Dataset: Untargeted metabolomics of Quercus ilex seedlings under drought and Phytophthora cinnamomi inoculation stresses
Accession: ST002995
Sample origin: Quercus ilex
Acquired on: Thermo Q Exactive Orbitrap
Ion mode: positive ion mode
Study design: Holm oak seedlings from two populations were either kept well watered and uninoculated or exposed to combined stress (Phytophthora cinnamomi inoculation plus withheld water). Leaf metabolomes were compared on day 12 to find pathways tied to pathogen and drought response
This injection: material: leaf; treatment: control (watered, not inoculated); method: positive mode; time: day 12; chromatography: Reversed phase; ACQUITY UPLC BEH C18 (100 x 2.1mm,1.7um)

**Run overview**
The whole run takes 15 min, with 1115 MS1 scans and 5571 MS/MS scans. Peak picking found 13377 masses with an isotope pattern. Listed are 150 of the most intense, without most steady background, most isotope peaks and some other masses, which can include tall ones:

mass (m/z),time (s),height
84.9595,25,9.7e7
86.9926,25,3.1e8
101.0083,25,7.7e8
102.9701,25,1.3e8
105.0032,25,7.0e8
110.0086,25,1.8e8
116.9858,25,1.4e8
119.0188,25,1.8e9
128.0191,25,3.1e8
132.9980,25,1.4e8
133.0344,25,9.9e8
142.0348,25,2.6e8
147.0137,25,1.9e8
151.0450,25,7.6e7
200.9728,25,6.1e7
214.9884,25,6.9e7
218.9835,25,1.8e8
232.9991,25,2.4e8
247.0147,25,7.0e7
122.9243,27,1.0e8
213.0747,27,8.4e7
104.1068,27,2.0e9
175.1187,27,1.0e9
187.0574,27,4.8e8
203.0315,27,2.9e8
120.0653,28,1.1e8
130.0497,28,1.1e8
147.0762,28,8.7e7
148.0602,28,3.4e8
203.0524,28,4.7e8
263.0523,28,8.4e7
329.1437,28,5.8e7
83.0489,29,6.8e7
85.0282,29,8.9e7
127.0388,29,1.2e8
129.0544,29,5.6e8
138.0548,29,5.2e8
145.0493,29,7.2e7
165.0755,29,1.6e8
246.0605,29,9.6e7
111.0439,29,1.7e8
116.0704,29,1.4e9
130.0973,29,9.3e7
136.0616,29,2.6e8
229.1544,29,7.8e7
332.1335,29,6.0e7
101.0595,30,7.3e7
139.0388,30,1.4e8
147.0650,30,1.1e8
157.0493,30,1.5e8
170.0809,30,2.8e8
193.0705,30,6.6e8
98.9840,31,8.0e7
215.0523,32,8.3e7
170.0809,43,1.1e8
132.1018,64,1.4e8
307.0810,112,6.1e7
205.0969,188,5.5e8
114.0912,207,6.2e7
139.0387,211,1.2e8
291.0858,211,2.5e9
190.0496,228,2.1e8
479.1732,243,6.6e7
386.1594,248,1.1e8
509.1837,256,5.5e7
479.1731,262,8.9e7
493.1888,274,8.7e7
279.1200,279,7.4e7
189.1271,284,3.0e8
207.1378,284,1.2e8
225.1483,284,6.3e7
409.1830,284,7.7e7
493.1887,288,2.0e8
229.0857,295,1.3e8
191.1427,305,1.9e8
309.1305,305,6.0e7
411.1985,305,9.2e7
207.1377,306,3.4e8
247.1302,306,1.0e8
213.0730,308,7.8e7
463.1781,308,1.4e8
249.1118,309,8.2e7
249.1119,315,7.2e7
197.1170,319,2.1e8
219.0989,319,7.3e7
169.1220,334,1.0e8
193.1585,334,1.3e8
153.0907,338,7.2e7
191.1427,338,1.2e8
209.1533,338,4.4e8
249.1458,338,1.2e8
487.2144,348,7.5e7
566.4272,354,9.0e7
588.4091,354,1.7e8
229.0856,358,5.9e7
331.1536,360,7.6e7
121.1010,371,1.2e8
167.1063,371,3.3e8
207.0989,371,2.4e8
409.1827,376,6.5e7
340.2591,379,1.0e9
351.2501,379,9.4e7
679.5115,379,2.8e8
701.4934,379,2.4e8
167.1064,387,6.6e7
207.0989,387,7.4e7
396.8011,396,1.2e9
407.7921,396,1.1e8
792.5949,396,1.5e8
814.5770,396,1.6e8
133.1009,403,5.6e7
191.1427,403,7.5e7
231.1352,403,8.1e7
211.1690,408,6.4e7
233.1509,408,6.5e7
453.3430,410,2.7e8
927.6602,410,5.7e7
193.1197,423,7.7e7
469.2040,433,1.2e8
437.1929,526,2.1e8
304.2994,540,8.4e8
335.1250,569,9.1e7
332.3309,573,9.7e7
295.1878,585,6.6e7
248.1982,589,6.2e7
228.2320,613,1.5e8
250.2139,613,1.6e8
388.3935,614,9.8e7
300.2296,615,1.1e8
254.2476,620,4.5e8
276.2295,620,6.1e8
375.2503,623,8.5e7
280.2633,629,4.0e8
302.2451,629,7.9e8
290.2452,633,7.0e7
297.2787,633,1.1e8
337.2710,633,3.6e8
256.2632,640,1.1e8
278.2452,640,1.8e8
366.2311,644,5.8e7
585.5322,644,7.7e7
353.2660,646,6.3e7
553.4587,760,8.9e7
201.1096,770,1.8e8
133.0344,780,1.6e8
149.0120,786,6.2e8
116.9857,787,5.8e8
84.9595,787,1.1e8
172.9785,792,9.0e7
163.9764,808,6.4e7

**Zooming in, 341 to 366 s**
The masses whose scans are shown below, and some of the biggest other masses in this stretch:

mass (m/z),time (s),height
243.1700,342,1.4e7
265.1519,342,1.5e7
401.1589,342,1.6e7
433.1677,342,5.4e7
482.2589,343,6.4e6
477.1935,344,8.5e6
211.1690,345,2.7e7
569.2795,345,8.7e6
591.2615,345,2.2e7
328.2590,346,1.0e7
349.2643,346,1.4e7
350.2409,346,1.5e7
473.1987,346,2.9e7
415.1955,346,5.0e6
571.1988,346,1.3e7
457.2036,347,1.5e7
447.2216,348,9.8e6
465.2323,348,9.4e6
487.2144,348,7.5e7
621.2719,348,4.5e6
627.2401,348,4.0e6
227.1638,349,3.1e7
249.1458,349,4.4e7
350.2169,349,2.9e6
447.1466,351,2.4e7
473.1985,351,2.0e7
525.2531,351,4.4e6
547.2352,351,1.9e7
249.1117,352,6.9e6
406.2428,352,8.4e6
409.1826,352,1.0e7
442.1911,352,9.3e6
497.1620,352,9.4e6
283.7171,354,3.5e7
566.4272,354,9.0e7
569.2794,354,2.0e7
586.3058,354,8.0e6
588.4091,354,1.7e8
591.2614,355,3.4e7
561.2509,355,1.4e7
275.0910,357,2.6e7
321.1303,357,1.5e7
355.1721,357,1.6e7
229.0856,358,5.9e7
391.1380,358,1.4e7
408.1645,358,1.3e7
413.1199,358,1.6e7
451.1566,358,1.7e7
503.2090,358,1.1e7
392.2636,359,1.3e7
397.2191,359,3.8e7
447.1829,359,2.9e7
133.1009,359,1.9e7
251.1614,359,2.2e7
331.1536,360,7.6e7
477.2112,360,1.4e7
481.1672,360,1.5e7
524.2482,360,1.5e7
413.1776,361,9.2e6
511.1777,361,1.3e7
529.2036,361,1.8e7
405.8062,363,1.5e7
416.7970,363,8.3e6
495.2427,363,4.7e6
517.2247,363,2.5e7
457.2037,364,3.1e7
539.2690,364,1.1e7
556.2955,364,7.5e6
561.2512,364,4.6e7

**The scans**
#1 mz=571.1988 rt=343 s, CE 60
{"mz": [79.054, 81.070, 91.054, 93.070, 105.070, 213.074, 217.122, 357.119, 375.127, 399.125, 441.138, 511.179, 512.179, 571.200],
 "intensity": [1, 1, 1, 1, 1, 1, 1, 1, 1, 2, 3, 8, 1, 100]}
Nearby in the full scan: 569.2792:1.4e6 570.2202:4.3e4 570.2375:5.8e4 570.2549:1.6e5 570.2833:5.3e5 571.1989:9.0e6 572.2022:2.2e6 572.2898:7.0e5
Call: Ion C24H36NaO14+, likely [M+Na]+ of C24H36O14; structure open. Estimated probability 0.94.
Peak assignments: m/z 79.054 C6H7+; m/z 81.070 C6H9+; m/z 91.054 C7H7+; m/z 93.070 C7H9+; m/z 105.070 C8H9+; m/z 213.074 C8H14NaO5+; m/z 217.122 C14H17O2+; m/z 375.127 C16H23O10+; m/z 399.125 C16H24NaO10+; m/z 441.138 C20H25O11+; m/z 511.179 C22H32NaO12+; m/z 571.200 precursor

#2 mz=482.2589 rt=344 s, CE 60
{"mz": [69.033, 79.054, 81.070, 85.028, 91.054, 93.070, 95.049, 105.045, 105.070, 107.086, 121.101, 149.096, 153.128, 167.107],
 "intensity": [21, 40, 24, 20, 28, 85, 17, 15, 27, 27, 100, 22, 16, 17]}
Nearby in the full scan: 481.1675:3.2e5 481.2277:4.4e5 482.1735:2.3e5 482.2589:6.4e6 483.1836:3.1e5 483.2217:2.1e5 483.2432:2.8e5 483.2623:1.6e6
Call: Ion formula C21H40NO11+; adduct and structure open. Estimated probability 0.96.
Peak assignments: m/z 69.033 C4H5O+; m/z 79.054 C6H7+; m/z 81.070 C6H9+; m/z 85.028 C4H5O2+; m/z 91.054 C7H7+; m/z 93.070 C7H9+; m/z 95.049 C6H7O+; m/z 105.070 C8H9+; m/z 107.086 C8H11+; m/z 121.101 C9H13+; m/z 149.096 C10H13O+; m/z 153.128 C10H17O+; m/z 167.107 C10H15O2+

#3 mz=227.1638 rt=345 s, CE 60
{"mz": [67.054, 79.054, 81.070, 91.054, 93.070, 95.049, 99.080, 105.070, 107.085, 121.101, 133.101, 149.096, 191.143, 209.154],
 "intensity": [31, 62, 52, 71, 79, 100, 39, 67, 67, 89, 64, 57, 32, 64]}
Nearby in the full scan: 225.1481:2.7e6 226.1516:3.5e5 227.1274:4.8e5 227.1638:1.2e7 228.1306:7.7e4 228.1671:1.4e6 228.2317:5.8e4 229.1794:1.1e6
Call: Ion C13H23O3+, likely [M+H]+ of C13H22O3; structure open. Estimated probability 0.94.
Peak assignments: m/z 67.054 C5H7+; m/z 79.054 C6H7+; m/z 81.070 C6H9+; m/z 91.054 C7H7+; m/z 93.070 C7H9+; m/z 95.049 C6H7O+; m/z 99.080 C6H11O+; m/z 105.070 C8H9+; m/z 107.085 C8H11+; m/z 121.101 C9H13+; m/z 133.101 C10H13+; m/z 149.096 C10H13O+; m/z 191.143 C13H19O+; m/z 209.154 C13H21O2+

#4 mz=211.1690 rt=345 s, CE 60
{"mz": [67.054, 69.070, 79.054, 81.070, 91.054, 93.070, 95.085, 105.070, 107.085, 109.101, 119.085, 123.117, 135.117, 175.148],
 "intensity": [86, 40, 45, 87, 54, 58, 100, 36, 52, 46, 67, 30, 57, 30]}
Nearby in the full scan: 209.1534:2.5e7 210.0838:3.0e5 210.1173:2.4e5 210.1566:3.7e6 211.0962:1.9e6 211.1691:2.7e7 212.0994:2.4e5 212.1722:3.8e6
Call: Likely the lipid FA 13:1;O (C13H24O3, [M+H-H2O]+). Estimated probability 0.72.
Peak assignments: m/z 67.054 C5H7+; m/z 69.070 C5H9+; m/z 79.054 C6H7+; m/z 81.070 C6H9+; m/z 91.054 C7H7+; m/z 93.070 C7H9+; m/z 95.085 C7H11+; m/z 105.070 C8H9+; m/z 107.085 C8H11+; m/z 109.101 C8H13+; m/z 123.117 C9H15+; m/z 135.117 C10H15+; m/z 175.148 C13H19+

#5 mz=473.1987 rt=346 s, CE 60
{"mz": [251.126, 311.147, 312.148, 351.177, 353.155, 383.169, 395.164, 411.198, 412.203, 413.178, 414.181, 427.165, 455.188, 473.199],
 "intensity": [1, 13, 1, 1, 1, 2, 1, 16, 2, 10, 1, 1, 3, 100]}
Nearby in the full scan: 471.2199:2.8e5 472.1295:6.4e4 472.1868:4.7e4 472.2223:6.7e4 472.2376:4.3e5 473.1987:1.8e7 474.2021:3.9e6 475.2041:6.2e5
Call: Ion C20H34NaO11+, likely [M+Na]+ of C20H34O11; structure open. Estimated probability 0.99.
Peak assignments: m/z 251.126 C12H20NaO4+; m/z 311.147 C14H24NaO6+; m/z 351.177 C17H28NaO6+; m/z 383.169 C19H27O8+; m/z 411.198 C19H32NaO8+; m/z 413.178 C18H30NaO9+; m/z 455.188 C20H32NaO10+; m/z 473.199 precursor
Ranked candidates for C20H34O11 [M+Na]+: CC(CC=CCC(C)C(CC(=O)O)OC1OC(CO)C(O)C(O)C1O)C(O)CC(=O)O 0.15; none of these 0.85

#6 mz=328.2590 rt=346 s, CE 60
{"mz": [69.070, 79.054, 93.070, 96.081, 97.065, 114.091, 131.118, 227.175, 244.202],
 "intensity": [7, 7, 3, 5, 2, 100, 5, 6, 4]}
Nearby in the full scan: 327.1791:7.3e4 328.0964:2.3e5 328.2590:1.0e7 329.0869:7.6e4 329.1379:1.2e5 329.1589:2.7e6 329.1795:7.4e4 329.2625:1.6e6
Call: Ion C17H34N3O3+, likely [M+H]+ of C17H33N3O3; structure open. Estimated probability 0.92.
Peak assignments: m/z 69.070 C5H9+; m/z 79.054 C6H7+; m/z 96.081 C6H10N+; m/z 114.091 C6H12NO+; m/z 131.118 C6H15N2O+; m/z 227.175 C12H23N2O2+; m/z 244.202 C12H26N3O2+
Ranked candidates for C17H33N3O3 [M+H]+: CCCCC(=O)NCCCCCC(=O)NCCCCCC(N)=O (in silico) 0.15; none of these 0.85

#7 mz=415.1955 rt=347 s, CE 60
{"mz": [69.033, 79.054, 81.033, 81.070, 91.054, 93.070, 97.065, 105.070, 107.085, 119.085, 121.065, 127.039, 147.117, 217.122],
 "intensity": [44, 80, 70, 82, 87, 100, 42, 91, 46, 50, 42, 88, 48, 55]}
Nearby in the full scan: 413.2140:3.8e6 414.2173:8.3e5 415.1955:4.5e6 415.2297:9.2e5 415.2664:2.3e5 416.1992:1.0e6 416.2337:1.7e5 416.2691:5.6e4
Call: Ion formula C20H31O9+; adduct and structure open. Estimated probability 0.95.
Peak assignments: m/z 69.033 C4H5O+; m/z 79.054 C6H7+; m/z 81.033 C5H5O+; m/z 81.070 C6H9+; m/z 91.054 C7H7+; m/z 93.070 C7H9+; m/z 97.065 C6H9O+; m/z 105.070 C8H9+; m/z 107.085 C8H11+; m/z 119.085 C9H11+; m/z 121.065 C8H9O+; m/z 127.039 C6H7O3+; m/z 147.117 C11H15+; m/z 217.122 C14H17O2+

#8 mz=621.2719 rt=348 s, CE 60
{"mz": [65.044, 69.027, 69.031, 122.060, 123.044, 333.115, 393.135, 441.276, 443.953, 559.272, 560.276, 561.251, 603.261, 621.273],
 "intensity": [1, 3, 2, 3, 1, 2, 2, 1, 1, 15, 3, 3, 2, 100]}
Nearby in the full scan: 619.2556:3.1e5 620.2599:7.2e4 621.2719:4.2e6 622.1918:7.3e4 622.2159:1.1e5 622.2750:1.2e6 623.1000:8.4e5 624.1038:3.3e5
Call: Neutral losses: H2O to 603.261, C2H4O2 to 561.251. Fragments with one fitting formula: 123.044 C7H7O2+, 122.060 C7H8NO+. Formula: undetermined. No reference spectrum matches.

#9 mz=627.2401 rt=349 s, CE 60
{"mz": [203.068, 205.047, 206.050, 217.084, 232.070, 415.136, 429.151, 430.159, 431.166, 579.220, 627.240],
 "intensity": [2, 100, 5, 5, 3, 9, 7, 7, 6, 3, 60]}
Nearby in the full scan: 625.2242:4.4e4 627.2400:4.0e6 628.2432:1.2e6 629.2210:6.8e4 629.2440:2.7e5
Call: Ion C31H40NaO12+, likely [M+Na]+ of C31H40O12; structure open. Estimated probability 0.98.
Peak assignments: m/z 205.047 C9H10NaO4+; m/z 217.084 C11H14NaO3+; m/z 415.136 C20H24NaO8+; m/z 429.151 C21H26NaO8+; m/z 431.166 C21H28NaO8+; m/z 627.240 precursor
Ranked candidates for C31H40O12 [M+Na]+: COc1cc(C(O)C(CO)Oc2c(OC)cc(C(O)C(CO)Oc3ccc(CCCO)cc3OC)cc2OC)ccc1O (in silico) 0.16; COc1cc(C(O)C(CO)Oc2ccc(C(O)C(CO)Oc3c(OC)cc(CCCO)cc3OC)cc2OC)ccc1O 0.15; none of these 0.69

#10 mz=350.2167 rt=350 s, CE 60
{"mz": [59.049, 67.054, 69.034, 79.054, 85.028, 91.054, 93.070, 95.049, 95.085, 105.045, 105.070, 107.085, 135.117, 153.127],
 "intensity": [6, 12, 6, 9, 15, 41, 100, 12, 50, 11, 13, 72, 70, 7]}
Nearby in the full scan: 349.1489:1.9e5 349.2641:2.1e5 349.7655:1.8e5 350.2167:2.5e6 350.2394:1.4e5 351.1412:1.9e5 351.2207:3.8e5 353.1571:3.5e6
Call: Ion C16H32NO7+, likely [M+NH4]+ of C16H28O7; structure open. Estimated probability 0.96.
Peak assignments: m/z 59.049 C3H7O+; m/z 67.054 C5H7+; m/z 69.034 C4H5O+; m/z 79.054 C6H7+; m/z 85.028 C4H5O2+; m/z 91.054 C7H7+; m/z 93.070 C7H9+; m/z 95.049 C6H7O+; m/z 95.085 C7H11+; m/z 105.070 C8H9+; m/z 107.085 C8H11+; m/z 135.117 C10H15+; m/z 153.127 C10H17O+
Ranked candidates for C16H28O7 [M+NH4]+: CC(C)C1(OC2OC(CO)C(O)C(O)C2O)CC=C(CO)CC1 0.05; CC(C)=CCC(O)C(C)=CCOC1OC(CO)C(O)C(O)C1O 0.05; none of these 0.90

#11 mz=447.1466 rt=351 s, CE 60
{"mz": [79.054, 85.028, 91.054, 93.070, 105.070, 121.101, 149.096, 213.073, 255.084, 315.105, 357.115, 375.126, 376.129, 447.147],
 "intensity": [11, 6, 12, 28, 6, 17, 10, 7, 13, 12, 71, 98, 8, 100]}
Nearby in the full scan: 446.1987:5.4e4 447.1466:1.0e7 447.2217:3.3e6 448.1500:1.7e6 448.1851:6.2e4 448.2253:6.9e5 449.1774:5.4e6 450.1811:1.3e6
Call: Ion C17H28NaO12+, likely [M+Na]+ of C17H28O12; structure open. Estimated probability 0.94.
Peak assignments: m/z 79.054 C6H7+; m/z 85.028 C4H5O2+; m/z 91.054 C7H7+; m/z 93.070 C7H9+; m/z 105.070 C8H9+; m/z 121.101 C9H13+; m/z 149.096 C10H13O+; m/z 213.073 C8H14NaO5+; m/z 255.084 C10H16NaO6+; m/z 315.105 C12H20NaO8+; m/z 357.115 C14H22NaO9+; m/z 375.126 C14H24NaO10+; m/z 447.147 precursor
Ranked candidates for C17H28O12 [M+Na]+: CC(O)C(=O)OCC(COC(=O)C(C)O)(COC(=O)C(C)O)COC(=O)C(C)O 0.10; O=C(O)CCOCC(COCCC(=O)O)(COCCC(=O)O)COCCC(=O)O 0.08; none of these 0.82

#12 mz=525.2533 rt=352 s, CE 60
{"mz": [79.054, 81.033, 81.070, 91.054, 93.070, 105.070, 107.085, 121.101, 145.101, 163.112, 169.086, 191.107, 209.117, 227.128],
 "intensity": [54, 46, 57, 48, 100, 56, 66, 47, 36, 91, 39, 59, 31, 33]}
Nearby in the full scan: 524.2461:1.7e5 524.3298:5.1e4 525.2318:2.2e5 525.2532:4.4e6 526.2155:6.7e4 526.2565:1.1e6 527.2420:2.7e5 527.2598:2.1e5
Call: Ion C23H41O13+, likely [M+H]+ of C23H40O13; structure open. Estimated probability 0.84.
Peak assignments: m/z 79.054 C6H7+; m/z 81.033 C5H5O+; m/z 81.070 C6H9+; m/z 91.054 C7H7+; m/z 93.070 C7H9+; m/z 105.070 C8H9+; m/z 107.085 C8H11+; m/z 121.101 C9H13+; m/z 145.101 C11H13+; m/z 163.112 C11H15O+; m/z 169.086 C9H13O3+; m/z 191.107 C12H15O2+; m/z 209.117 C12H17O3+; m/z 227.128 C12H19O4+

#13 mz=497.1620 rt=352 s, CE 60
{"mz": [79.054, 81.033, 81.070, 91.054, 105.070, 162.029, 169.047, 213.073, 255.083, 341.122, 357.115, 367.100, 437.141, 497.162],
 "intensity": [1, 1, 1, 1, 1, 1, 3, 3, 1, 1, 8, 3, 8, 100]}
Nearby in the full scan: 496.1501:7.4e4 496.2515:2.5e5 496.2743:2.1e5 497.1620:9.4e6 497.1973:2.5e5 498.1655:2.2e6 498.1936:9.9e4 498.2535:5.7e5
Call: Ion C21H30NaO12+, likely [M+Na]+ of C21H30O12; structure open. Estimated probability 0.94.
Peak assignments: m/z 79.054 C6H7+; m/z 81.033 C5H5O+; m/z 81.070 C6H9+; m/z 91.054 C7H7+; m/z 105.070 C8H9+; m/z 162.029 C7H7NaO3+•; m/z 169.047 C6H10NaO4+; m/z 213.073 C8H14NaO5+; m/z 341.122 C16H21O8+; m/z 357.115 C14H22NaO9+; m/z 367.100 C15H20NaO9+; m/z 437.141 C19H26NaO10+; m/z 497.162 precursor

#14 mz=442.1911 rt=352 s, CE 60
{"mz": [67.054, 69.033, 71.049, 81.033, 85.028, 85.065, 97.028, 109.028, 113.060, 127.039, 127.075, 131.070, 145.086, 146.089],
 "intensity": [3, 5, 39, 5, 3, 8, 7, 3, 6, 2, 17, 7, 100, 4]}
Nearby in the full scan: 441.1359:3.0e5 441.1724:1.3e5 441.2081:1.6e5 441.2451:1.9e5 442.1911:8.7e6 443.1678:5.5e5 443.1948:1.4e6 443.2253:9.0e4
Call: Appears at about the same time as scan 11, and the two masses fit one molecule, C17H28O12, as [M+Na]+ there and [M+NH4]+ here. That would make the ion C17H32NO12+.
Peak assignments: m/z 69.033 C4H5O+; m/z 71.049 C4H7O+; m/z 81.033 C5H5O+; m/z 85.065 C5H9O+; m/z 97.028 C5H5O2+; m/z 113.060 C6H9O2+; m/z 127.075 C7H11O2+; m/z 131.070 C6H11O3+; m/z 145.086 C7H13O3+

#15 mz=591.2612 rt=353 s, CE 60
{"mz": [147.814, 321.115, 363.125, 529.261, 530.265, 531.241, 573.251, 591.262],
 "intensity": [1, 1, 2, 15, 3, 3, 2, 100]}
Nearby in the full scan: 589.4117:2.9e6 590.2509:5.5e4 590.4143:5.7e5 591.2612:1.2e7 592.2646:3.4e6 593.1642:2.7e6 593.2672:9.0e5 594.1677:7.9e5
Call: Ion C25H44NaO14+, likely [M+Na]+ of C25H44O14; structure open. Estimated probability 0.91.
Peak assignments: m/z 321.115 C11H22NaO9+; m/z 363.125 C13H24NaO10+; m/z 529.261 C24H42NaO11+; m/z 531.241 C23H40NaO12+; m/z 573.251 C25H42NaO13+; m/z 591.262 precursor

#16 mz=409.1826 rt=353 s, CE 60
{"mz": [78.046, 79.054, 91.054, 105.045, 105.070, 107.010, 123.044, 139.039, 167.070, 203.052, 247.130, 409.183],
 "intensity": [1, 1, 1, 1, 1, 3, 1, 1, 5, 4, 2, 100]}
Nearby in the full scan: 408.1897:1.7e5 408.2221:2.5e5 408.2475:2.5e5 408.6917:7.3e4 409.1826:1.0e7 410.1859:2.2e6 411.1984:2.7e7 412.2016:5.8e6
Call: Ion C19H30NaO8+, likely [M+Na]+ of C19H30O8; structure open. Estimated probability 0.97.
Peak assignments: m/z 78.046 C6H6+•; m/z 79.054 C6H7+; m/z 91.054 C7H7+; m/z 105.070 C8H9+; m/z 107.010 C4H4NaO2+; m/z 123.044 C7H7O2+; m/z 139.039 C7H7O3+; m/z 167.070 C9H11O3+; m/z 203.052 C6H12NaO6+; m/z 247.130 C13H20NaO3+; m/z 409.183 precursor

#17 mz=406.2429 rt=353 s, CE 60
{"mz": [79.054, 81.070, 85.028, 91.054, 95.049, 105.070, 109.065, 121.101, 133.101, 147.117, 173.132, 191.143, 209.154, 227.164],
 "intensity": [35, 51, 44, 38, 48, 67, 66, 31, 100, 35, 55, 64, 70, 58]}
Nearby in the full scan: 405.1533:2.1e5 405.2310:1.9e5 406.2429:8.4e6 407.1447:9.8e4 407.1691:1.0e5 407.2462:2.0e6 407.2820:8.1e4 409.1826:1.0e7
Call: Ion C19H36NO8+, likely [M+NH4]+ of C19H32O8; structure open. Estimated probability 0.92. Class: Prenol lipids.
Peak assignments: m/z 79.054 C6H7+; m/z 81.070 C6H9+; m/z 85.028 C4H5O2+; m/z 91.054 C7H7+; m/z 95.049 C6H7O+; m/z 105.070 C8H9+; m/z 109.065 C7H9O+; m/z 121.101 C9H13+; m/z 133.101 C10H13+; m/z 147.117 C11H15+; m/z 173.132 C13H17+; m/z 191.143 C13H19O+; m/z 209.154 C13H21O2+; m/z 227.164 C13H23O3+

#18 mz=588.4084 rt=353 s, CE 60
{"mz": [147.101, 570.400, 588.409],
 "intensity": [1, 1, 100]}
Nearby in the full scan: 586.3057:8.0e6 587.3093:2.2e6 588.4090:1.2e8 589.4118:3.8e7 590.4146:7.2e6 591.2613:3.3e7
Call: [M+Na]+ of C30H55N5O5; best candidate, uncertain: O=C1CCCCCNC(=O)CCCCCNC(=O)CCCCCNC(=O)CCCCCNC(=O)CCCCCN1. Another ion of the same compound would help confirm this. Estimated probability 0.53.
Peak assignments: m/z 147.101 C7H15O3+; m/z 570.400 C30H53N5NaO4+; m/z 588.409 precursor

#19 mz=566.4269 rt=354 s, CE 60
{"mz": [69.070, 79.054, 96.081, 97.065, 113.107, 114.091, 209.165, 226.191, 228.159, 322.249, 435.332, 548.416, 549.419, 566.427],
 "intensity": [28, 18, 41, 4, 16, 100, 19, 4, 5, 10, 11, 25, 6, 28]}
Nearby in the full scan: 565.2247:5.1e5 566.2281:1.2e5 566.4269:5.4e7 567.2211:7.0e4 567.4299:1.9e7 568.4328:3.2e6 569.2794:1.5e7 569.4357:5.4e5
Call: Comes out with scan 18, and the two masses fit one molecule, C30H55N5O5, as [M+Na]+ there and [M+H]+ here. So this ion is probably C30H56N5O5+.
Peak assignments: m/z 69.070 C5H9+; m/z 79.054 C6H7+; m/z 96.081 C6H10N+; m/z 113.107 C6H13N2+; m/z 114.091 C6H12NO+; m/z 209.165 C12H21N2O+; m/z 226.191 C12H24N3O+; m/z 228.159 C12H22NO3+; m/z 322.249 C18H32N3O2+; m/z 435.332 C24H43N4O3+; m/z 548.416 C30H54N5O4+; m/z 566.427 precursor
Ranked candidates for C30H55N5O5 [M+H]+: O=C1CCCCCNC(=O)CCCCCNC(=O)CCCCCNC(=O)CCCCCNC(=O)CCCCCN1 0.48; none of these 0.52

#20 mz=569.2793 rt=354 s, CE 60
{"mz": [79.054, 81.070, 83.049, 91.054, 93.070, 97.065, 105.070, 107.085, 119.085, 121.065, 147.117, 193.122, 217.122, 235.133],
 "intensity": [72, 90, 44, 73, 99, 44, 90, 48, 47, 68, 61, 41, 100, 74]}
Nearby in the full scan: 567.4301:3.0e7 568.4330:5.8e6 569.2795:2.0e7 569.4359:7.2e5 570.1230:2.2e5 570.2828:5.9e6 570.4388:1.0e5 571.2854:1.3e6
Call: Appears at about the same time as scan 15, and together they fit one molecule, C25H44O14, as [M+Na]+ there and [M+H]+ here. So this ion is probably C25H45O14+.
Peak assignments: m/z 79.054 C6H7+; m/z 81.070 C6H9+; m/z 83.049 C5H7O+; m/z 91.054 C7H7+; m/z 93.070 C7H9+; m/z 97.065 C6H9O+; m/z 105.070 C8H9+; m/z 107.085 C8H11+; m/z 119.085 C9H11+; m/z 121.065 C8H9O+; m/z 147.117 C11H15+; m/z 193.122 C12H17O2+; m/z 217.122 C14H17O2+; m/z 235.133 C14H19O3+

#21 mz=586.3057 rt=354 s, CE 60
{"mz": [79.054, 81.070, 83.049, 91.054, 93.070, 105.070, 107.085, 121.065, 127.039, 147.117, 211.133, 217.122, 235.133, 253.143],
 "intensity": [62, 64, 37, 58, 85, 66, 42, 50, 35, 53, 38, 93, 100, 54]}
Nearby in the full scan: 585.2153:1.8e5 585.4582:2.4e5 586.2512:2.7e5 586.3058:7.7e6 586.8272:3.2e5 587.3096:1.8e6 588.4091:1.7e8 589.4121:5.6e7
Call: Appears at about the same time as scan 15, and together they fit one molecule, C25H44O14, as [M+Na]+ there and [M+NH4]+ here. The ion is then C25H48NO14+.
Peak assignments: m/z 79.054 C6H7+; m/z 81.070 C6H9+; m/z 83.049 C5H7O+; m/z 91.054 C7H7+; m/z 93.070 C7H9+; m/z 105.070 C8H9+; m/z 107.085 C8H11+; m/z 121.065 C8H9O+; m/z 127.039 C6H7O3+; m/z 147.117 C11H15+; m/z 211.133 C12H19O3+; m/z 217.122 C14H17O2+; m/z 235.133 C14H19O3+; m/z 253.143 C14H21O4+

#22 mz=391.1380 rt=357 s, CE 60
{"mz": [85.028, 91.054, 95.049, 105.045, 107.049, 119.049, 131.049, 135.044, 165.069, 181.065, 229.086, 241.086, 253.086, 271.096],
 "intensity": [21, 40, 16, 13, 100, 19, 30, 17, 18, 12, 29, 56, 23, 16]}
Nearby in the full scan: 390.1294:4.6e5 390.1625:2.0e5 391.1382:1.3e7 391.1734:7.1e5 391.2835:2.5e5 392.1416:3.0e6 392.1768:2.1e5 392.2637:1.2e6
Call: Piceid, OCC1OC(Oc2cc(O)cc(C=Cc3ccc(O)cc3)c2)C(O)C(O)C1O or a close isomer (C20H22O8, [M+H]+). Estimated probability 0.91.
Peak assignments: m/z 85.028 C4H5O2+; m/z 91.054 C7H7+; m/z 95.049 C6H7O+; m/z 107.049 C7H7O+; m/z 119.049 C8H7O+; m/z 131.049 C9H7O+; m/z 135.044 C8H7O2+; m/z 165.069 C13H9+; m/z 181.065 C13H9O+; m/z 229.086 C14H13O3+; m/z 241.086 C15H13O3+; m/z 253.086 C16H13O3+; m/z 271.096 C16H15O4+
Ranked candidates for C20H22O8 [M+H]+: Piceid, OCC1OC(Oc2cc(O)cc(C=Cc3ccc(O)cc3)c2)C(O)C(O)C1O 0.18; Oc1ccc(C=Cc2cc(O)cc(OCC3OC(O)C(O)C(O)C3O)c2)cc1 0.03; none of these 0.79

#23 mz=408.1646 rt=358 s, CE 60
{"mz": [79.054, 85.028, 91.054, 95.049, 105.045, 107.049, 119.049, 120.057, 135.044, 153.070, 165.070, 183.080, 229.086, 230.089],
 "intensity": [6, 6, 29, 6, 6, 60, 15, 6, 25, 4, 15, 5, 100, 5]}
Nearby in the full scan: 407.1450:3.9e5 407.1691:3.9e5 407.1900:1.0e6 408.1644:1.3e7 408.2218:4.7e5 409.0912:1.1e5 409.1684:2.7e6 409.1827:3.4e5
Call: Appears at about the same time as scan 22, and together they fit one molecule, C20H22O8, as [M+H]+ there and [M+NH4]+ here. [M+NH4]+ of Piceid (C20H22O8); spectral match. OCC1OC(Oc2cc(O)cc(C=Cc3ccc(O)cc3)c2)C(O)C(O)C1O No standard was run, so an isomer is possible.
Peak assignments: m/z 79.054 C6H7+; m/z 85.028 C4H5O2+; m/z 91.054 C7H7+; m/z 95.049 C6H7O+; m/z 107.049 C7H7O+; m/z 119.049 C8H7O+; m/z 135.044 C8H7O2+; m/z 165.070 C13H9+; m/z 183.080 C13H11O+; m/z 229.086 C14H13O3+

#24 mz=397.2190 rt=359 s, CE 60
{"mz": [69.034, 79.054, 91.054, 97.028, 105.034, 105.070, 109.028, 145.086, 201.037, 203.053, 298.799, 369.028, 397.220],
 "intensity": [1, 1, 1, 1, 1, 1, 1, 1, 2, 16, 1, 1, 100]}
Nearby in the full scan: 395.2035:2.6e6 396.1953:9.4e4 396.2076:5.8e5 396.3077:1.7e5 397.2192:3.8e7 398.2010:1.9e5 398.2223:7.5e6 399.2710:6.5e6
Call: Ion formula probably C19H34NaO7+. Estimated probability 0.68.
Peak assignments: m/z 79.054 C6H7+; m/z 91.054 C7H7+; m/z 97.028 C5H5O2+; m/z 105.070 C8H9+; m/z 109.028 C6H5O2+; m/z 145.086 C7H13O3+; m/z 201.037 C6H10NaO6+; m/z 203.053 C6H12NaO6+; m/z 397.220 precursor

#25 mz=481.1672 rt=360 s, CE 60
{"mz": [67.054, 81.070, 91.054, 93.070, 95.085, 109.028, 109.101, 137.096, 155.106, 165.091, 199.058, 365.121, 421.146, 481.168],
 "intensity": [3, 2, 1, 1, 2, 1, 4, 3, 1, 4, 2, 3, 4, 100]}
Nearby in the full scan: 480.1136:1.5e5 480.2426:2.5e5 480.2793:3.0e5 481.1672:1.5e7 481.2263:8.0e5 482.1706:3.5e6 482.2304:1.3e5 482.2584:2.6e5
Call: Ion C21H30NaO11+, likely [M+Na]+ of C21H30O11; structure open. Estimated probability 0.95.
Peak assignments: m/z 67.054 C5H7+; m/z 81.070 C6H9+; m/z 91.054 C7H7+; m/z 93.070 C7H9+; m/z 95.085 C7H11+; m/z 109.028 C6H5O2+; m/z 109.101 C8H13+; m/z 137.096 C9H13O+; m/z 155.106 C9H15O2+; m/z 165.091 C10H13O2+; m/z 199.058 C7H12NaO5+; m/z 365.121 C16H22NaO8+; m/z 421.146 C19H26NaO9+; m/z 481.168 precursor
Ranked candidates for C21H30O11 [M+Na]+: COC(=O)CC(C)(O)CC(=O)OCC1OC(OCCc2ccc(O)cc2)C(O)C(O)C1O (in silico) 0.14; CC(=O)OCC(OC(C)=O)C1OC(OC(C)=O)C(OC(C)=O)C2OC3(CCCCC3)OC12 0.04; COC1CC(=O)OC(C=CC(CC(OC(C)=O)C(C)OC(C)=O)OC(C)=O)C1OC(C)=O 0.04; none of these 0.78

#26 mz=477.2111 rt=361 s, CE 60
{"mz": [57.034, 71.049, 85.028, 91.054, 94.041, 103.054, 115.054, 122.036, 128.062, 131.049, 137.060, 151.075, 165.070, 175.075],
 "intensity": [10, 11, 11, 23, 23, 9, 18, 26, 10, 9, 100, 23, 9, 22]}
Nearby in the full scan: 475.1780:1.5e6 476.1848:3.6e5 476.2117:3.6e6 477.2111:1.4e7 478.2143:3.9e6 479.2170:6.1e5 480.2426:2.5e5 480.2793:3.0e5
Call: Ion C25H33O9+, likely [M+H]+ of C25H32O9; structure open. Estimated probability 0.89.
Peak assignments: m/z 57.034 C3H5O+; m/z 71.049 C4H7O+; m/z 85.028 C4H5O2+; m/z 91.054 C7H7+; m/z 94.041 C6H6O+•; m/z 103.054 C8H7+; m/z 115.054 C9H7+; m/z 122.036 C7H6O2+•; m/z 131.049 C9H7O+; m/z 137.060 C8H9O2+; m/z 151.075 C9H11O2+; m/z 165.070 C13H9+; m/z 175.075 C11H11O2+

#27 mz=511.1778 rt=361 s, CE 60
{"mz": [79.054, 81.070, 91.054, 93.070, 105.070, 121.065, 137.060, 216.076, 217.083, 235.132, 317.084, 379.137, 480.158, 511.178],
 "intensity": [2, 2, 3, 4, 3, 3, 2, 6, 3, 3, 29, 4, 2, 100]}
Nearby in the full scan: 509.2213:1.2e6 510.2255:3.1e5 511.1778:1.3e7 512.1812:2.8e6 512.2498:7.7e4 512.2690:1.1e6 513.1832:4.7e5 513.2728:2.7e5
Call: Ion C22H32NaO12+, likely [M+Na]+ of C22H32O12; structure open. Estimated probability 0.98.
Peak assignments: m/z 79.054 C6H7+; m/z 81.070 C6H9+; m/z 91.054 C7H7+; m/z 93.070 C7H9+; m/z 105.070 C8H9+; m/z 121.065 C8H9O+; m/z 137.060 C8H9O2+; m/z 216.076 C11H13NaO3+•; m/z 217.083 C11H14NaO3+; m/z 235.132 C14H19O3+; m/z 317.084 C11H18NaO9+; m/z 379.137 C19H23O8+; m/z 511.178 precursor
Ranked candidates for C22H32O12 [M+Na]+: C=CCc1cc(OC)c(OC2OC(COC3OCC(O)(CO)C3O)C(O)C(O)C2O)c(OC)c1 (in silico) 0.15; CC=Cc1cc(OC)c(OC2OC(COC3OCC(O)C(O)C3O)C(O)C(O)C2O)c(OC)c1 0.08; none of these 0.77

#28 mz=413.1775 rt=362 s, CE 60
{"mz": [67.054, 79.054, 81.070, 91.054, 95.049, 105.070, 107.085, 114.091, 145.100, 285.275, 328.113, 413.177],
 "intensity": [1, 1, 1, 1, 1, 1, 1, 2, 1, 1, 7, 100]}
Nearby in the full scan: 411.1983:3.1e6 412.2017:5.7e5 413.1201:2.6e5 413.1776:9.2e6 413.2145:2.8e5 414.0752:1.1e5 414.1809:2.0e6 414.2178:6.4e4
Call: Fragments with one fitting formula: 114.091 C6H12NO+, 107.085 C8H11+, 105.070 C8H9+, 95.049 C6H7O+, 91.054 C7H7+, 81.070 C6H9+, 79.054 C6H7+, 67.054 C5H7+. Commonly read as 91.054 (benzyl or tropylium), though other structures fit. Formula: undetermined. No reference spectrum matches.

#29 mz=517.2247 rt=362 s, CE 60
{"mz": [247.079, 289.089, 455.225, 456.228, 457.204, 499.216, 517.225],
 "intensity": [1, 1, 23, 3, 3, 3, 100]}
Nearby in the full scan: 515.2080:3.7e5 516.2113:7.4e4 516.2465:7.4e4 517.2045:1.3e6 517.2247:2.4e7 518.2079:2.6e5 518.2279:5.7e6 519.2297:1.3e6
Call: Ion C22H38NaO12+, likely [M+Na]+ of C22H38O12; structure open. Estimated probability 0.92.
Peak assignments: m/z 289.089 C10H18NaO8+; m/z 455.225 C21H36NaO9+; m/z 457.204 C20H34NaO10+; m/z 499.216 C22H36NaO11+; m/z 517.225 precursor

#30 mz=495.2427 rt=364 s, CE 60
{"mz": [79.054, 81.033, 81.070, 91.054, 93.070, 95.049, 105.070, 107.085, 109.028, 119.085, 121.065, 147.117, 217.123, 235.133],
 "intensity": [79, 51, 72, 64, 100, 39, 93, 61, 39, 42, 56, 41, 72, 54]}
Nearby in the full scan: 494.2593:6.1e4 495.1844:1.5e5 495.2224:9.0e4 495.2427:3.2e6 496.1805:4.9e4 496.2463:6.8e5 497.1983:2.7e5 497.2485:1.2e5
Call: Elutes with scan 29, and together they fit one molecule, C22H38O12, as [M+Na]+ there and [M+H]+ here. That would make the ion C22H39O12+.
Peak assignments: m/z 79.054 C6H7+; m/z 81.033 C5H5O+; m/z 81.070 C6H9+; m/z 91.054 C7H7+; m/z 93.070 C7H9+; m/z 95.049 C6H7O+; m/z 105.070 C8H9+; m/z 107.085 C8H11+; m/z 109.028 C6H5O2+; m/z 119.085 C9H11+; m/z 121.065 C8H9O+; m/z 147.117 C11H15+; m/z 217.123 C14H17O2+; m/z 235.133 C14H19O3+

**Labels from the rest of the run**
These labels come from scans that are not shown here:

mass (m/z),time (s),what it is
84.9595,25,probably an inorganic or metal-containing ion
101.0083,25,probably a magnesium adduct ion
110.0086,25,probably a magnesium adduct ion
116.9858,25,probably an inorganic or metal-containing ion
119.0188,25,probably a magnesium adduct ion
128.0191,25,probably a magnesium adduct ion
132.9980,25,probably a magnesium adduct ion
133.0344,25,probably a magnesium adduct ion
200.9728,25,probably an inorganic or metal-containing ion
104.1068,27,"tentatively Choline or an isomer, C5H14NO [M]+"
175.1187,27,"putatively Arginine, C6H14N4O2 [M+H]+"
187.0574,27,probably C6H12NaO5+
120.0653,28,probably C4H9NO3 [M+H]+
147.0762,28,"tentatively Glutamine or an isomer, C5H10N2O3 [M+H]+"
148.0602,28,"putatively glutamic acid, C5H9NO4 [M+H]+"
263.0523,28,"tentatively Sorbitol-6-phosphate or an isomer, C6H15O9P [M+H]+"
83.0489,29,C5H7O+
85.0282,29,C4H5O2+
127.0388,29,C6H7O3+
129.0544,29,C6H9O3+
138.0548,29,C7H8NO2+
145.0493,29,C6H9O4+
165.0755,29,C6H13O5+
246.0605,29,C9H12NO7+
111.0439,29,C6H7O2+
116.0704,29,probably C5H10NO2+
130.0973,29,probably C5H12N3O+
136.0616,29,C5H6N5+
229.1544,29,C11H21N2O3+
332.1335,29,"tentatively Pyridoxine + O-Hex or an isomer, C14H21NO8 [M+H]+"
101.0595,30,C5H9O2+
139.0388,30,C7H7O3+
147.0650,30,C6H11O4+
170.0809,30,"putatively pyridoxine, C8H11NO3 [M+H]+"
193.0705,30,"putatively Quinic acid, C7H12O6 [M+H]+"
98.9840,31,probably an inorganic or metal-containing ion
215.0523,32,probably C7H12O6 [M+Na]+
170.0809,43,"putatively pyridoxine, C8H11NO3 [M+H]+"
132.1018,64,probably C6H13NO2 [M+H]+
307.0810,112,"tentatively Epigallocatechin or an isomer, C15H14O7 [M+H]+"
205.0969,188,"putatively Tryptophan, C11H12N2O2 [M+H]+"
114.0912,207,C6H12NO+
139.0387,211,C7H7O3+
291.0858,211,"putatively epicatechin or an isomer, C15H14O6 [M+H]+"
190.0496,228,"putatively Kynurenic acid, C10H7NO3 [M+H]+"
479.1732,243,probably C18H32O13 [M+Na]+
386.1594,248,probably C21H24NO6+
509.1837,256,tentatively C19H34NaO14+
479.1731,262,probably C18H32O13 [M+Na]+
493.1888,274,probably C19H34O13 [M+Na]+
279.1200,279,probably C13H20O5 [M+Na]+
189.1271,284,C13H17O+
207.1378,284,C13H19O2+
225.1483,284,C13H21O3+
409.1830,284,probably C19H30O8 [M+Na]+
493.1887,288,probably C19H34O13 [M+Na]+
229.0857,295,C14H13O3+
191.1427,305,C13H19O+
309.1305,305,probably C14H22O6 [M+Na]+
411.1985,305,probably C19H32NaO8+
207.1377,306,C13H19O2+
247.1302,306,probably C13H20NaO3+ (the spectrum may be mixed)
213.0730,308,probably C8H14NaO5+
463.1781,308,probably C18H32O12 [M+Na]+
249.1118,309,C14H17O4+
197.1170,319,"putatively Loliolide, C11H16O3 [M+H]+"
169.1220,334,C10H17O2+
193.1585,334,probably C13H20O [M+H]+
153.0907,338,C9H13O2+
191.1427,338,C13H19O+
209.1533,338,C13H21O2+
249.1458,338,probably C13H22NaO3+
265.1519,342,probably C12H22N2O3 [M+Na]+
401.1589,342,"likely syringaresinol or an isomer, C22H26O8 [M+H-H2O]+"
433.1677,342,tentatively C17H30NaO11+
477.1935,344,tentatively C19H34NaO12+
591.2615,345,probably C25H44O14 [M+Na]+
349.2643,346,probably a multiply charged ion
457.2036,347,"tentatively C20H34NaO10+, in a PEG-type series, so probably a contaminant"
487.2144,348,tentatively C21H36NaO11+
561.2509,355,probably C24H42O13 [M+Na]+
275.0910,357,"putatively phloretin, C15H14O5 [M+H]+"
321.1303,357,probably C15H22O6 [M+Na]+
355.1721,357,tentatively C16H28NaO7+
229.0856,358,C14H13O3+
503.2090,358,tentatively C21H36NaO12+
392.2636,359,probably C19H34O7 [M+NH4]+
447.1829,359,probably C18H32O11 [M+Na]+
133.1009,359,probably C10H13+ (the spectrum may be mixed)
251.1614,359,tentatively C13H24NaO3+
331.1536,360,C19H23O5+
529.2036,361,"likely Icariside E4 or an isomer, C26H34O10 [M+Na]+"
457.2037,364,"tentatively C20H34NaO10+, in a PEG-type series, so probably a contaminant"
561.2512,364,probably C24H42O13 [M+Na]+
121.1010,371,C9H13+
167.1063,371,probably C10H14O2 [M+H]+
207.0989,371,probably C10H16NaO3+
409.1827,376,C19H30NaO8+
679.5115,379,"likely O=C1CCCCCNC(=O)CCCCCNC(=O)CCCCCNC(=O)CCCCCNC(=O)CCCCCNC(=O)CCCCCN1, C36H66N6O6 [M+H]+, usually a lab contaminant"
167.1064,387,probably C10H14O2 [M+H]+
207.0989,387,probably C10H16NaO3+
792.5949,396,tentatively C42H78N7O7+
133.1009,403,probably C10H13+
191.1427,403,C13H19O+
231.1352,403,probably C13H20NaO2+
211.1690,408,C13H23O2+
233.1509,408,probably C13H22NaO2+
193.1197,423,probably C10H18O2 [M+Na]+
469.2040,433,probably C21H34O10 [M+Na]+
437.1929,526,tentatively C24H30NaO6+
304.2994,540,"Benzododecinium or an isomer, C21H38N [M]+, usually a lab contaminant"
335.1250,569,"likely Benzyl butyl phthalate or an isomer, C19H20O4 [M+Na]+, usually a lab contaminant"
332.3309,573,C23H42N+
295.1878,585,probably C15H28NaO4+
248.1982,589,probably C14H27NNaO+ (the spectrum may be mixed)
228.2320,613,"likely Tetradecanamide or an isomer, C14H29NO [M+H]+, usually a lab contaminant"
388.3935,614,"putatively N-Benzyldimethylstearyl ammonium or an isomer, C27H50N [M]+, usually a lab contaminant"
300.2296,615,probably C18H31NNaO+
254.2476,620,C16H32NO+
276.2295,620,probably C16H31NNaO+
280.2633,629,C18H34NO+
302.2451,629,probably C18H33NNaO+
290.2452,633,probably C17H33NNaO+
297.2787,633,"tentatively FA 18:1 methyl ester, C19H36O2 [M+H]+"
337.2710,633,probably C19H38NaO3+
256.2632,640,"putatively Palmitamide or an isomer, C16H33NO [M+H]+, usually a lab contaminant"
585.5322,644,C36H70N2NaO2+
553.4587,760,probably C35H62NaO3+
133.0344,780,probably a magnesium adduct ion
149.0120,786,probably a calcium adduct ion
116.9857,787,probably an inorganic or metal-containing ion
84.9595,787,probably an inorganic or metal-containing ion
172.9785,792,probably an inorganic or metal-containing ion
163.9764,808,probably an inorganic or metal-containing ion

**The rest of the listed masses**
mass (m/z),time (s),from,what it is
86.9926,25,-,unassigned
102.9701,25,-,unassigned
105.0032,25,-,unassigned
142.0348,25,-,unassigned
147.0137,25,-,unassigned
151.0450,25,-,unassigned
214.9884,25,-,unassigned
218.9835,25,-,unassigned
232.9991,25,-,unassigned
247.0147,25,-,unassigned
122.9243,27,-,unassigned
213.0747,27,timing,probably [M+K]+ of the molecule that gives 175.1187 (putatively Arginine)
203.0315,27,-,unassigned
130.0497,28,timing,probably [M+H-H2O]+ of the molecule that gives 148.0602 (putatively glutamic acid)
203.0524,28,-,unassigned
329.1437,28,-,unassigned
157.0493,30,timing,probably [M+H-2H2O]+ of the molecule that gives 193.0705 (putatively Quinic acid)
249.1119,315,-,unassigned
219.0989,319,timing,probably [M+Na]+ of the molecule that gives 197.1170 (putatively Loliolide)
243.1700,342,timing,probably [M+H]+ of the molecule that gives 265.1519 (C12H22N2O3)
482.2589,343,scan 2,C21H40NO11+
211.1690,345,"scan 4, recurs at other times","likely FA 13:1;O, C13H24O3 [M+H-H2O]+ (perhaps background, or a peak's tail)"
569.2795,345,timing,probably [M+H]+ of the molecule that gives 591.2615 (C25H44O14)
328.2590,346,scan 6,probably C17H33N3O3 [M+H]+
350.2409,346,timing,probably [M+Na]+ of the molecule that gives 328.2590 (C17H33N3O3)
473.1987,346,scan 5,probably C20H34O11 [M+Na]+
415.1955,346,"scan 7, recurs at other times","C20H31O9+ (perhaps background, or a peak's tail)"
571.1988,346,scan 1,probably C24H36O14 [M+Na]+
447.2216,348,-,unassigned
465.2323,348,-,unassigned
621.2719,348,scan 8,unassigned
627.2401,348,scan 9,probably C31H40O12 [M+Na]+
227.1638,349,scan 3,probably C13H22O3 [M+H]+
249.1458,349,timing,probably [M+Na]+ of the molecule that gives 227.1638 (C13H22O3)
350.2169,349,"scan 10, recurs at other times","probably C16H28O7 [M+NH4]+ (perhaps background, or a peak's tail)"
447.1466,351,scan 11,probably C17H28O12 [M+Na]+
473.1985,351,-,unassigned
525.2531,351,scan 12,probably C23H40O13 [M+H]+
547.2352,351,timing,probably [M+Na]+ of the molecule that gives 525.2531 (C23H40O13)
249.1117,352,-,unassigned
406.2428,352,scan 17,probably C19H32O8 [M+NH4]+
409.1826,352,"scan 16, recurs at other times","probably C19H30O8 [M+Na]+ (perhaps background, or a peak's tail)"
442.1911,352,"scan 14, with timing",probably [M+NH4]+ of the molecule that gives 447.1466 (C17H28O12)
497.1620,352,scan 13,probably C21H30O12 [M+Na]+
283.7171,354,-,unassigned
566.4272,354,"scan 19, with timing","probably [M+H]+ of the molecule that gives 588.4091 (C30H55N5O5), usually a lab contaminant"
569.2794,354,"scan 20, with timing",probably [M+H]+ of the molecule that gives 591.2614 (C25H44O14)
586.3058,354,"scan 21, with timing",probably [M+NH4]+ of the molecule that gives 591.2614 (C25H44O14)
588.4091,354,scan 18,"tentatively O=C1CCCCCNC(=O)CCCCCNC(=O)CCCCCNC(=O)CCCCCNC(=O)CCCCCN1, C30H55N5O5 [M+Na]+, usually a lab contaminant"
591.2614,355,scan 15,probably C25H44O14 [M+Na]+
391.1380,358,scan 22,"Piceid or an isomer, C20H22O8 [M+H]+"
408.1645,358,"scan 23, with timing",probably [M+NH4]+ of the molecule that gives 391.1380 (Piceid or an isomer)
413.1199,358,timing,probably [M+Na]+ of the molecule that gives 391.1380 (Piceid or an isomer)
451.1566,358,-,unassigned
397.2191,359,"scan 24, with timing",probably [M+Na]+ of the molecule that gives 392.2636 (C19H34O7)
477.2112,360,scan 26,probably C25H32O9 [M+H]+
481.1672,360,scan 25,probably C21H30O11 [M+Na]+
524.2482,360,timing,probably [M+NH4]+ of the molecule that gives 529.2036 (likely Icariside E4 or an isomer)
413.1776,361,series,"likely a PEG-type polymer or detergent, in a series 44.026 Da apart in neutral mass"
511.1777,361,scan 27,probably C22H32O12 [M+Na]+
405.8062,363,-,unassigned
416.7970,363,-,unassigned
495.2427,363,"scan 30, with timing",probably [M+H]+ of the molecule that gives 517.2247 (C22H38O12)
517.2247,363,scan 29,probably C22H38O12 [M+Na]+
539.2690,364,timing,probably [M+H]+ of the molecule that gives 561.2512 (C24H42O13)
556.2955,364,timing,probably [M+NH4]+ of the molecule that gives 561.2512 (C24H42O13)
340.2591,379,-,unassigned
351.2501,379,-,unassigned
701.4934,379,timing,"probably [M+Na]+ of the molecule that gives 679.5115 (C36H66N6O6), usually a lab contaminant"
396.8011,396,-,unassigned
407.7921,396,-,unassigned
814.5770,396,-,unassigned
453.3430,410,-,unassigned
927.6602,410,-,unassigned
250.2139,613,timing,"probably [M+Na]+ of the molecule that gives 228.2320 (likely Tetradecanamide or an isomer), usually a lab contaminant"
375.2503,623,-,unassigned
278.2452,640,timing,"probably [M+Na]+ of the molecule that gives 256.2632 (putatively Palmitamide or an isomer), usually a lab contaminant"
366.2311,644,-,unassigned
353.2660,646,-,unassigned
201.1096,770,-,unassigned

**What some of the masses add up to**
- At 27 s, 2 masses probably come from one molecule, putatively Arginine (C6H14N4O2): 175.1187 [M+H]+ and 213.0747 [M+K]+.
- At 28 s, 2 masses probably come from one molecule, putatively glutamic acid (C5H9NO4): 148.0602 [M+H]+ and 130.0497 [M+H-H2O]+.
- At 30 s, 2 masses probably come from one molecule, putatively Quinic acid (C7H12O6): 193.0705 [M+H]+ and 157.0493 [M+H-2H2O]+.
- At 319 s, 2 masses probably come from one molecule, putatively Loliolide (C11H16O3): 197.1170 [M+H]+ and 219.0989 [M+Na]+.
- At 342 s, 2 masses probably come from one molecule, C12H22N2O3: 265.1519 [M+Na]+ and 243.1700 [M+H]+.
- At 345 s, 2 masses probably come from one molecule, C25H44O14: 591.2615 [M+Na]+ and 569.2795 [M+H]+.
- At 346 s, 2 masses probably come from one molecule, C17H33N3O3: 328.2590 [M+H]+ and 350.2409 [M+Na]+.
- At 349 s, 2 masses probably come from one molecule, C13H22O3: 227.1638 [M+H]+ and 249.1458 [M+Na]+.
- At 351 s, 2 masses probably come from one molecule, C17H28O12: 447.1466 [M+Na]+ and 442.1911 [M+NH4]+.
- At 351 s, 2 masses probably come from one molecule, C23H40O13: 525.2531 [M+H]+ and 547.2352 [M+Na]+.
- At 354 s, 2 masses probably come from one molecule, tentatively O=C1CCCCCNC(=O)CCCCCNC(=O)CCCCCNC(=O)CCCCCNC(=O)CCCCCN1 (C30H55N5O5), usually a lab contaminant: 588.4091 [M+Na]+ and 566.4272 [M+H]+.
- At 355 s, 3 masses probably come from one molecule, C25H44O14: 591.2614 [M+Na]+, 569.2794 [M+H]+ and 586.3058 [M+NH4]+.
- At 358 s, 3 masses probably come from one molecule, Piceid or an isomer (C20H22O8): 391.1380 [M+H]+, 413.1199 [M+Na]+ and 408.1645 [M+NH4]+.
- At 359 s, 2 masses probably come from one molecule, C19H34O7: 392.2636 [M+NH4]+ and 397.2191 [M+Na]+.
- At 361 s, 2 masses probably come from one molecule, likely Icariside E4 or an isomer (C26H34O10): 529.2036 [M+Na]+ and 524.2482 [M+NH4]+.
- At 363 s, 2 masses probably come from one molecule, C22H38O12: 517.2247 [M+Na]+ and 495.2427 [M+H]+.
- At 364 s, 3 masses probably come from one molecule, C24H42O13: 561.2512 [M+Na]+, 539.2690 [M+H]+ and 556.2955 [M+NH4]+.
- At 379 s, 2 masses probably come from one molecule, likely O=C1CCCCCNC(=O)CCCCCNC(=O)CCCCCNC(=O)CCCCCNC(=O)CCCCCNC(=O)CCCCCN1 (C36H66N6O6), usually a lab contaminant: 679.5115 [M+H]+ and 701.4934 [M+Na]+.
- At 613 s, 2 masses probably come from one molecule, likely Tetradecanamide or an isomer (C14H29NO), usually a lab contaminant: 228.2320 [M+H]+ and 250.2139 [M+Na]+.
- At 640 s, 2 masses probably come from one molecule, putatively Palmitamide or an isomer (C16H33NO), usually a lab contaminant: 256.2632 [M+H]+ and 278.2452 [M+Na]+.